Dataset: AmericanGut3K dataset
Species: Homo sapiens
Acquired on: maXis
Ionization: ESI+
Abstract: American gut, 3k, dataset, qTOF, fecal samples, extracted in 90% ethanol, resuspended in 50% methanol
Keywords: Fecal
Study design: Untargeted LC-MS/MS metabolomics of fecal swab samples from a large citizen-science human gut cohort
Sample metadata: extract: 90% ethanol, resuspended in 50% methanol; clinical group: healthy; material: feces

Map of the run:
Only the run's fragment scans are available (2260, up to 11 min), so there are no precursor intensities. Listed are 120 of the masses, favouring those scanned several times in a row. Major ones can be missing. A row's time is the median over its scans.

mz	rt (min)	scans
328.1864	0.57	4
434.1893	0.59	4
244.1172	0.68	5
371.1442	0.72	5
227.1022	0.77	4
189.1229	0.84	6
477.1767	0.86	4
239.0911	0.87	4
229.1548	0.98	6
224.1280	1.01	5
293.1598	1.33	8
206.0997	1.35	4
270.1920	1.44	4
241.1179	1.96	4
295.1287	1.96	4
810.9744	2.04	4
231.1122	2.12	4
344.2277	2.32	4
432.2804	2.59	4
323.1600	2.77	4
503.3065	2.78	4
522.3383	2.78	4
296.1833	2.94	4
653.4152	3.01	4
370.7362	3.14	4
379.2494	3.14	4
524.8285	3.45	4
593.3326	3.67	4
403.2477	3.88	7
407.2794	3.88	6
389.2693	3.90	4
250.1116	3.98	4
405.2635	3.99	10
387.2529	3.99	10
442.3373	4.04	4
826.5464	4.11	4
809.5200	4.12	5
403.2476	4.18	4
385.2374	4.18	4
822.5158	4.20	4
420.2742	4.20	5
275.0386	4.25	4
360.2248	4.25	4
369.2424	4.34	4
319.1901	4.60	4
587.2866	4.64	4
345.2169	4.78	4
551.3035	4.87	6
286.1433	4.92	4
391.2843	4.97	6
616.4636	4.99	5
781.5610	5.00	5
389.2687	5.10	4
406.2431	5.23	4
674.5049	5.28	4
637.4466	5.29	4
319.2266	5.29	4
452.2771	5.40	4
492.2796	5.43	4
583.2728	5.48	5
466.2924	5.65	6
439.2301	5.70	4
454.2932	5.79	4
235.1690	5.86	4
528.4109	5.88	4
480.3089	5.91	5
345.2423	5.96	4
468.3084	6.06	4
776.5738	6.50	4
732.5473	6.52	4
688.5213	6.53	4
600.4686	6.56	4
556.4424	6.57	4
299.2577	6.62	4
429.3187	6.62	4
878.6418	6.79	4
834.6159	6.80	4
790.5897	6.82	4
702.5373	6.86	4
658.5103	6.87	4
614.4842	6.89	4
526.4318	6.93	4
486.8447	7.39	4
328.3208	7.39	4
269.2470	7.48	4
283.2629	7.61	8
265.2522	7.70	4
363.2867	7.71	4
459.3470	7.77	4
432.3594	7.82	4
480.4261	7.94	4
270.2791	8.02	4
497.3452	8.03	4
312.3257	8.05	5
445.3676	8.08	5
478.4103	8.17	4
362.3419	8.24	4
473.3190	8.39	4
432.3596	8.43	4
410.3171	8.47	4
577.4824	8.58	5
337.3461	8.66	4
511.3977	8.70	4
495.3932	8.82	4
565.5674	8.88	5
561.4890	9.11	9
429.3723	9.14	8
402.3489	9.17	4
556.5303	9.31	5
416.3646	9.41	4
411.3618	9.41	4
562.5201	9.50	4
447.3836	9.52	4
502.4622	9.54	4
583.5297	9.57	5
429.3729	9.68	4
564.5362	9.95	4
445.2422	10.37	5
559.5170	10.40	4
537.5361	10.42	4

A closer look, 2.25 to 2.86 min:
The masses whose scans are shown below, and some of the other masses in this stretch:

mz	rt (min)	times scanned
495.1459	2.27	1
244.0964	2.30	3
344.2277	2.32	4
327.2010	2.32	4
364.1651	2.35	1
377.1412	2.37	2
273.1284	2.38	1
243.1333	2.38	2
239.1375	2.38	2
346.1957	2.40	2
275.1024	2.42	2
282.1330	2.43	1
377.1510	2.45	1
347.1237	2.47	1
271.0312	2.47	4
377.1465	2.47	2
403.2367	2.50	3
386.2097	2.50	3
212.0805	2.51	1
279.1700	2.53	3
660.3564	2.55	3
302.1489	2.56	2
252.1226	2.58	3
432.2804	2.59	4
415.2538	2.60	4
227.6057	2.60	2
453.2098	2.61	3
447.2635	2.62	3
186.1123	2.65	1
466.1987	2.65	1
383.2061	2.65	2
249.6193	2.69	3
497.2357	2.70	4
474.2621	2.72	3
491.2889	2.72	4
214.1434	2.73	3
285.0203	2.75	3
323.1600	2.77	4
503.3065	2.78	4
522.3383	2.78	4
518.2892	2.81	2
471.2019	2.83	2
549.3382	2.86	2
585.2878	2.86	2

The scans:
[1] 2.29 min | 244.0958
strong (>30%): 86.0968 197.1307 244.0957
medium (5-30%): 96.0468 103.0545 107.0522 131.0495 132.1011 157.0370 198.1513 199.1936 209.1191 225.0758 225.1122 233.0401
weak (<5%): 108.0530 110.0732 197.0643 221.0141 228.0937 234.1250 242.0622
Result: Tentative composition C14H14NO3+. A better scan would help confirm this.

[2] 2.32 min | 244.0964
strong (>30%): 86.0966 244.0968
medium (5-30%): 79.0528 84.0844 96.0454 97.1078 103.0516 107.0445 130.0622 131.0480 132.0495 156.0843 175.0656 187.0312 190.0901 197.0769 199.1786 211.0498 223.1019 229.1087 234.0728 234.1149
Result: Tentative composition C14H14NO3+.

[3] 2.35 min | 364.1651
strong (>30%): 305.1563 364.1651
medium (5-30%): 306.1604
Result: The ion is C21H22N3O3+. A better scan would help confirm this.

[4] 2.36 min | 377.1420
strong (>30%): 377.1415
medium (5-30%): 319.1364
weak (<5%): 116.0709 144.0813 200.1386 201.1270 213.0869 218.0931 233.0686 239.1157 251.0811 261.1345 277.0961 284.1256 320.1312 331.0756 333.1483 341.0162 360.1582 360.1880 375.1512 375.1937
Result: Tentative composition C14H26NaO10+. A better scan would help confirm this. (p = 0.82).
Assigned peaks:
377.1415: precursor
319.1364: C12H24NaO8+ (loss of C2H2O2)
201.1270: C14H17O+

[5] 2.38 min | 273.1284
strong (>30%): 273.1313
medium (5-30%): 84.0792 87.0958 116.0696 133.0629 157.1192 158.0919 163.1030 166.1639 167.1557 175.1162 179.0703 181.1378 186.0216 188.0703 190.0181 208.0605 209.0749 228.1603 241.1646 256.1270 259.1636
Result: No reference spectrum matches. No confident formula. By mass alone: 158.0919 C6H12N3O2+.

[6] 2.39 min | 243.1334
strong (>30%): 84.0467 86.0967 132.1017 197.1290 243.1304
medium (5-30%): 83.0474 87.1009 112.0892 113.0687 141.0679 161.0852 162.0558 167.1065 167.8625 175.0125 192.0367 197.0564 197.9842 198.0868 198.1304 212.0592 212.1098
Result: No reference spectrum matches. No confident formula. By mass alone: 132.1017 C6H14NO2+, 86.0967 C5H12N+.

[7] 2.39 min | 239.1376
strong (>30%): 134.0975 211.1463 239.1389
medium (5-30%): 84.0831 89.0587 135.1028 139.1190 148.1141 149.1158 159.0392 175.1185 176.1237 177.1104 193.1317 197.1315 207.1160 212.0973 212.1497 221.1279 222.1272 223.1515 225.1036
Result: The ion is C12H19N2O3+. A better scan would help confirm this.

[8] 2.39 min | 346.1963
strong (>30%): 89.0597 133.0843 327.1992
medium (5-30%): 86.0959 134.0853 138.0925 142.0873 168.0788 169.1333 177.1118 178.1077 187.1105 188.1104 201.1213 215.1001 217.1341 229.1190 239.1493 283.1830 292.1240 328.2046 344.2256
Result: Tentative composition C15H28N3O6+. A better scan would help confirm this. Much of the strong signal is not assigned to this ion.

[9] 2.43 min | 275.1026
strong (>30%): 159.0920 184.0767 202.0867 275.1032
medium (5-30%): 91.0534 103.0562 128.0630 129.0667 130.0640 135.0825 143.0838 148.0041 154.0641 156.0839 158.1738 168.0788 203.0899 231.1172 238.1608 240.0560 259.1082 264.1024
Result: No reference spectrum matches. No confident formula. By mass alone: 159.0920 C10H11N2+, 91.0534 C7H7+.

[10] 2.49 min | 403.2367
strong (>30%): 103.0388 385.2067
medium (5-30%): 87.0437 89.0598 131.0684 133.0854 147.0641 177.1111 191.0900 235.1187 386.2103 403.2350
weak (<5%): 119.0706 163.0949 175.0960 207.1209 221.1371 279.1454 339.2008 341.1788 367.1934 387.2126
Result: Reads as magnesium adduct ion (MgC14H36N4O6Na+). (p = 0.73)

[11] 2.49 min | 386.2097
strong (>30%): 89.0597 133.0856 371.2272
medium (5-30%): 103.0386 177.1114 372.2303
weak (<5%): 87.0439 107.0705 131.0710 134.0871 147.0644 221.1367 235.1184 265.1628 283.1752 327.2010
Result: Reads as magnesium adduct ion (MgC13H34N2O9+). A better scan would help confirm this. (p = 0.73)

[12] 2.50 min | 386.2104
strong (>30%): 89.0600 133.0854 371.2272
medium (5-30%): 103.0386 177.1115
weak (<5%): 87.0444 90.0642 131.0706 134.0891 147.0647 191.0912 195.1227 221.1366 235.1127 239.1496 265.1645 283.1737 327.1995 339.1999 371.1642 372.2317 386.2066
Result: Reads as magnesium adduct ion (MgC13H34N2O9+). A better scan would help confirm this. (p = 0.73)

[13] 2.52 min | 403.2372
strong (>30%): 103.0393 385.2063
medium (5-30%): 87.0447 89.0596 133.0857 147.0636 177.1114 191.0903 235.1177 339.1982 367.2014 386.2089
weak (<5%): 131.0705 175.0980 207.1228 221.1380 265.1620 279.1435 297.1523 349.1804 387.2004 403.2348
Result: Reads as magnesium adduct ion (MgC14H36N4O6Na+). (p = 0.73)

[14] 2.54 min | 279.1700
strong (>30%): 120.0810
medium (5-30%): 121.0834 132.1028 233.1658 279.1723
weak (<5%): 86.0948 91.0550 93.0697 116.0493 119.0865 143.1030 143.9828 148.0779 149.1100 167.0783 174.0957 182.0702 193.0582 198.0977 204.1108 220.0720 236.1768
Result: Ion C15H23N2O3+, likely [M+H]+ of C15H22N2O3; structure open. A better scan would help confirm this. (p = 0.91).
Assigned peaks:
279.1723: precursor
120.0810: C8H10N+ (loss of C7H13NO3)
116.0493: C8H6N+ (loss of C7H17NO3)
Ranked candidates for C15H22N2O3 [M+H]+:
H-Phe-Leu-OH, CC(C)CC(NC(=O)C(N)Cc1ccccc1)C(=O)O (12%)
Phenylalanylisoleucine, CCC(C)C(NC(=O)C(N)Cc1ccccc1)C(=O)O (3%)
not listed (85%)

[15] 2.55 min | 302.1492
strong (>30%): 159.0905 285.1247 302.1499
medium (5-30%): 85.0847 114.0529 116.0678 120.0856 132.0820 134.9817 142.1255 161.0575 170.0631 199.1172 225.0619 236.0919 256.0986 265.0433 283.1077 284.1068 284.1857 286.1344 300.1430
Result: Likely trp-pro, NC(Cc1c[nH]c2ccccc12)C(=O)N1CCCC1C(=O)O or a close isomer (C16H19N3O3, [M+H]+).

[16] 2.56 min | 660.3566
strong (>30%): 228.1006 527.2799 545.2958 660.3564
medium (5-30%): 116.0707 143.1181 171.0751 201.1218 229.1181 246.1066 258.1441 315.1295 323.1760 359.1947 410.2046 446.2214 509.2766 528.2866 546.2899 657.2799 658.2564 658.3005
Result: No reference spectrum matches. No confident formula. By mass alone: 143.1181 C7H15N2O+, 116.0707 C5H10NO2+.

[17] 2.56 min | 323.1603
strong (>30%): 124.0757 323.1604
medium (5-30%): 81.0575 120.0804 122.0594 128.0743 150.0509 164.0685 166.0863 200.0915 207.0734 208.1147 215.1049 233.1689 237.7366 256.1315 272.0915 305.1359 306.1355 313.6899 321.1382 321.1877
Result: Tentative composition C16H23N2O5+. (p = 0.58).
Assigned peaks:
323.1604: precursor
200.0915: C9H14NO4+ (loss of C7H9NO)
166.0863: C9H12NO2+ (loss of C7H11NO3)
124.0757: C7H10NO+ (loss of C9H13NO4)
122.0594: C7H8NO+
120.0804: C8H10N+

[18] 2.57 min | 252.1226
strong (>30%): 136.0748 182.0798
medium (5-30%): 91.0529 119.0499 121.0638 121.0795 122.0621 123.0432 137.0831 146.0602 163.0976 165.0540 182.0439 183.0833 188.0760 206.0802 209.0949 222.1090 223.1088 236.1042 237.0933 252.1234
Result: Ion C13H18NO4+, likely [M+H]+ of C13H17NO4; structure open. (p = 0.83).
Assigned peaks:
252.1234: precursor
206.0802: C11H12NO3+ (loss of C2H6O)
182.0439: C8H8NO4+ (loss of C5H10)
165.0540: C9H9O3+ (loss of C4H9NO)
146.0602: C9H8NO+ (loss of C4H10O3)
136.0748: C8H10NO+ (loss of C5H8O3)
123.0432: C7H7O2+ (loss of C6H11NO2)
121.0638: C8H9O+ (loss of C5H9NO3)
119.0499: C8H7O+ (loss of C5H11NO3)
Ranked candidates for C13H17NO4 [M+H]+:
Tyr-C4:0, CCCC(=O)NC(Cc1ccc(O)cc1)C(=O)O (32%)
CC(C)C(=O)NC(Cc1ccc(O)cc1)C(=O)O (15%)
not listed (53%)

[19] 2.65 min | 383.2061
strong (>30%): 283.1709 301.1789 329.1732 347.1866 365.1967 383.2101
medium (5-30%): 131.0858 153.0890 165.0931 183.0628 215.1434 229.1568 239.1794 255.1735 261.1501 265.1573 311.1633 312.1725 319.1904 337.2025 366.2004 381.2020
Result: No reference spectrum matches. No confident formula. Neutral losses: 3 H2O to 329.1732, CH2O2 + H2O to 319.1904. By mass alone: 131.0858 C10H11+.

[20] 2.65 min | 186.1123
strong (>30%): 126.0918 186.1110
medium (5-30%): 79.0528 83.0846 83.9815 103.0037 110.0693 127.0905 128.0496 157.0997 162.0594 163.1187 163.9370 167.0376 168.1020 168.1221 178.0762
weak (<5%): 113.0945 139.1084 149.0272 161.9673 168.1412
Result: The ion is C9H16NO3+. (p = 0.97).
Assigned peaks:
186.1110: precursor
168.1020: C9H14NO2+ (loss of H2O)
126.0918: C7H12NO+ (loss of C2H4O2)
83.0846: C6H11+ (loss of C3H5NO3)

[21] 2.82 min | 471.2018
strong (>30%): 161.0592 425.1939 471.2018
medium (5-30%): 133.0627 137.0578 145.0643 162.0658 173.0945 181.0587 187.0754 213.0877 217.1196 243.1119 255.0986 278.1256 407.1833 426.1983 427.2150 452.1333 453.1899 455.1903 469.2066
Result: [M+H]+ of C26H30O8; best candidate, uncertain: Limonin, CC1(C)OC2CC(=O)OCC23C1CC(=O)C1(C)C3CCC2(C)C(c3ccoc3)OC(=O)C3OC321.

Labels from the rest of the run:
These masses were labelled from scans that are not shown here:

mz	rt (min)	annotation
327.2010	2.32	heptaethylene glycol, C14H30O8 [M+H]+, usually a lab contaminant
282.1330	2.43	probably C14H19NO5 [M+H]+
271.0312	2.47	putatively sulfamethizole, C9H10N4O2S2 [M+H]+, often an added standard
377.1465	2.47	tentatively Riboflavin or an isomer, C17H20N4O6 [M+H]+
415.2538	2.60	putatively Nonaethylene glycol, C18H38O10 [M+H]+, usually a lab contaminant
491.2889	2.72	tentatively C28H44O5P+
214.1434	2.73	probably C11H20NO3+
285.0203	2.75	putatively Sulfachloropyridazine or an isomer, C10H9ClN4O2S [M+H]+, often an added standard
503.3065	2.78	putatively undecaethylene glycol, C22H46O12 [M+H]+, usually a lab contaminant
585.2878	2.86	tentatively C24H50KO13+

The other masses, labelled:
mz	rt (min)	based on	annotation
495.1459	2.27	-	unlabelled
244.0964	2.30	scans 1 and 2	tentatively C14H14NO3+
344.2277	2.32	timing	probably [M+NH4]+ of the molecule that gives 327.2010 (heptaethylene glycol), usually a lab contaminant
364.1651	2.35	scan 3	probably C21H22N3O3+
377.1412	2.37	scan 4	tentatively C14H26NaO10+
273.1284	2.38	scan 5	unlabelled
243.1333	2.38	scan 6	unlabelled
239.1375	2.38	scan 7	probably C12H19N2O3+
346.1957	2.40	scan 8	tentatively C15H28N3O6+ (the spectrum may be mixed)
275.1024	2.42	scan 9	unlabelled
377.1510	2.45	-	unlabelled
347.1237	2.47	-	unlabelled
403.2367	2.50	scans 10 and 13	probably a magnesium adduct ion
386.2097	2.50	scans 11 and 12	probably a magnesium adduct ion, in a PEG-type series, so probably a contaminant
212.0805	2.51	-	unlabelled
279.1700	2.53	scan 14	probably C15H22N2O3 [M+H]+
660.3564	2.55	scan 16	unlabelled
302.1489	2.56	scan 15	likely trp-pro or an isomer, C16H19N3O3 [M+H]+
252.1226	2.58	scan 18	probably C13H17NO4 [M+H]+
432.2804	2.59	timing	probably [M+NH4]+ of the molecule that gives 415.2538 (putatively Nonaethylene glycol), usually a lab contaminant
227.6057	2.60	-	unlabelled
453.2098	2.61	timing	probably [M+K]+ of the molecule that gives 415.2538 (putatively Nonaethylene glycol), usually a lab contaminant
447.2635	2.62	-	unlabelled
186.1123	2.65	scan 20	C9H16NO3+
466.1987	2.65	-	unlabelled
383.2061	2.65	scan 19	unlabelled
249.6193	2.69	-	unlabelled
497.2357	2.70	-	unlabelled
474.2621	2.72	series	probably an ethoxylated polymer, one of a series 44.026 Da apart in neutral mass
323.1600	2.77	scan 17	tentatively C16H23N2O5+
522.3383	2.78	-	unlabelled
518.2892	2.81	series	probably an ethoxylated polymer, one of a series 44.026 Da apart in neutral mass
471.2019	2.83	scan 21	tentatively Limonin, C26H30O8 [M+H]+
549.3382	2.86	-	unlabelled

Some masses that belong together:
- At 2.32 min, 2 masses probably come from one molecule, heptaethylene glycol (C14H30O8), usually a lab contaminant: 327.2010 [M+H]+ and 344.2277 [M+NH4]+.
- At 2.60 min, 3 masses probably come from one molecule, putatively Nonaethylene glycol (C18H38O10), usually a lab contaminant: 415.2538 [M+H]+, 432.2804 [M+NH4]+ and 453.2098 [M+K]+.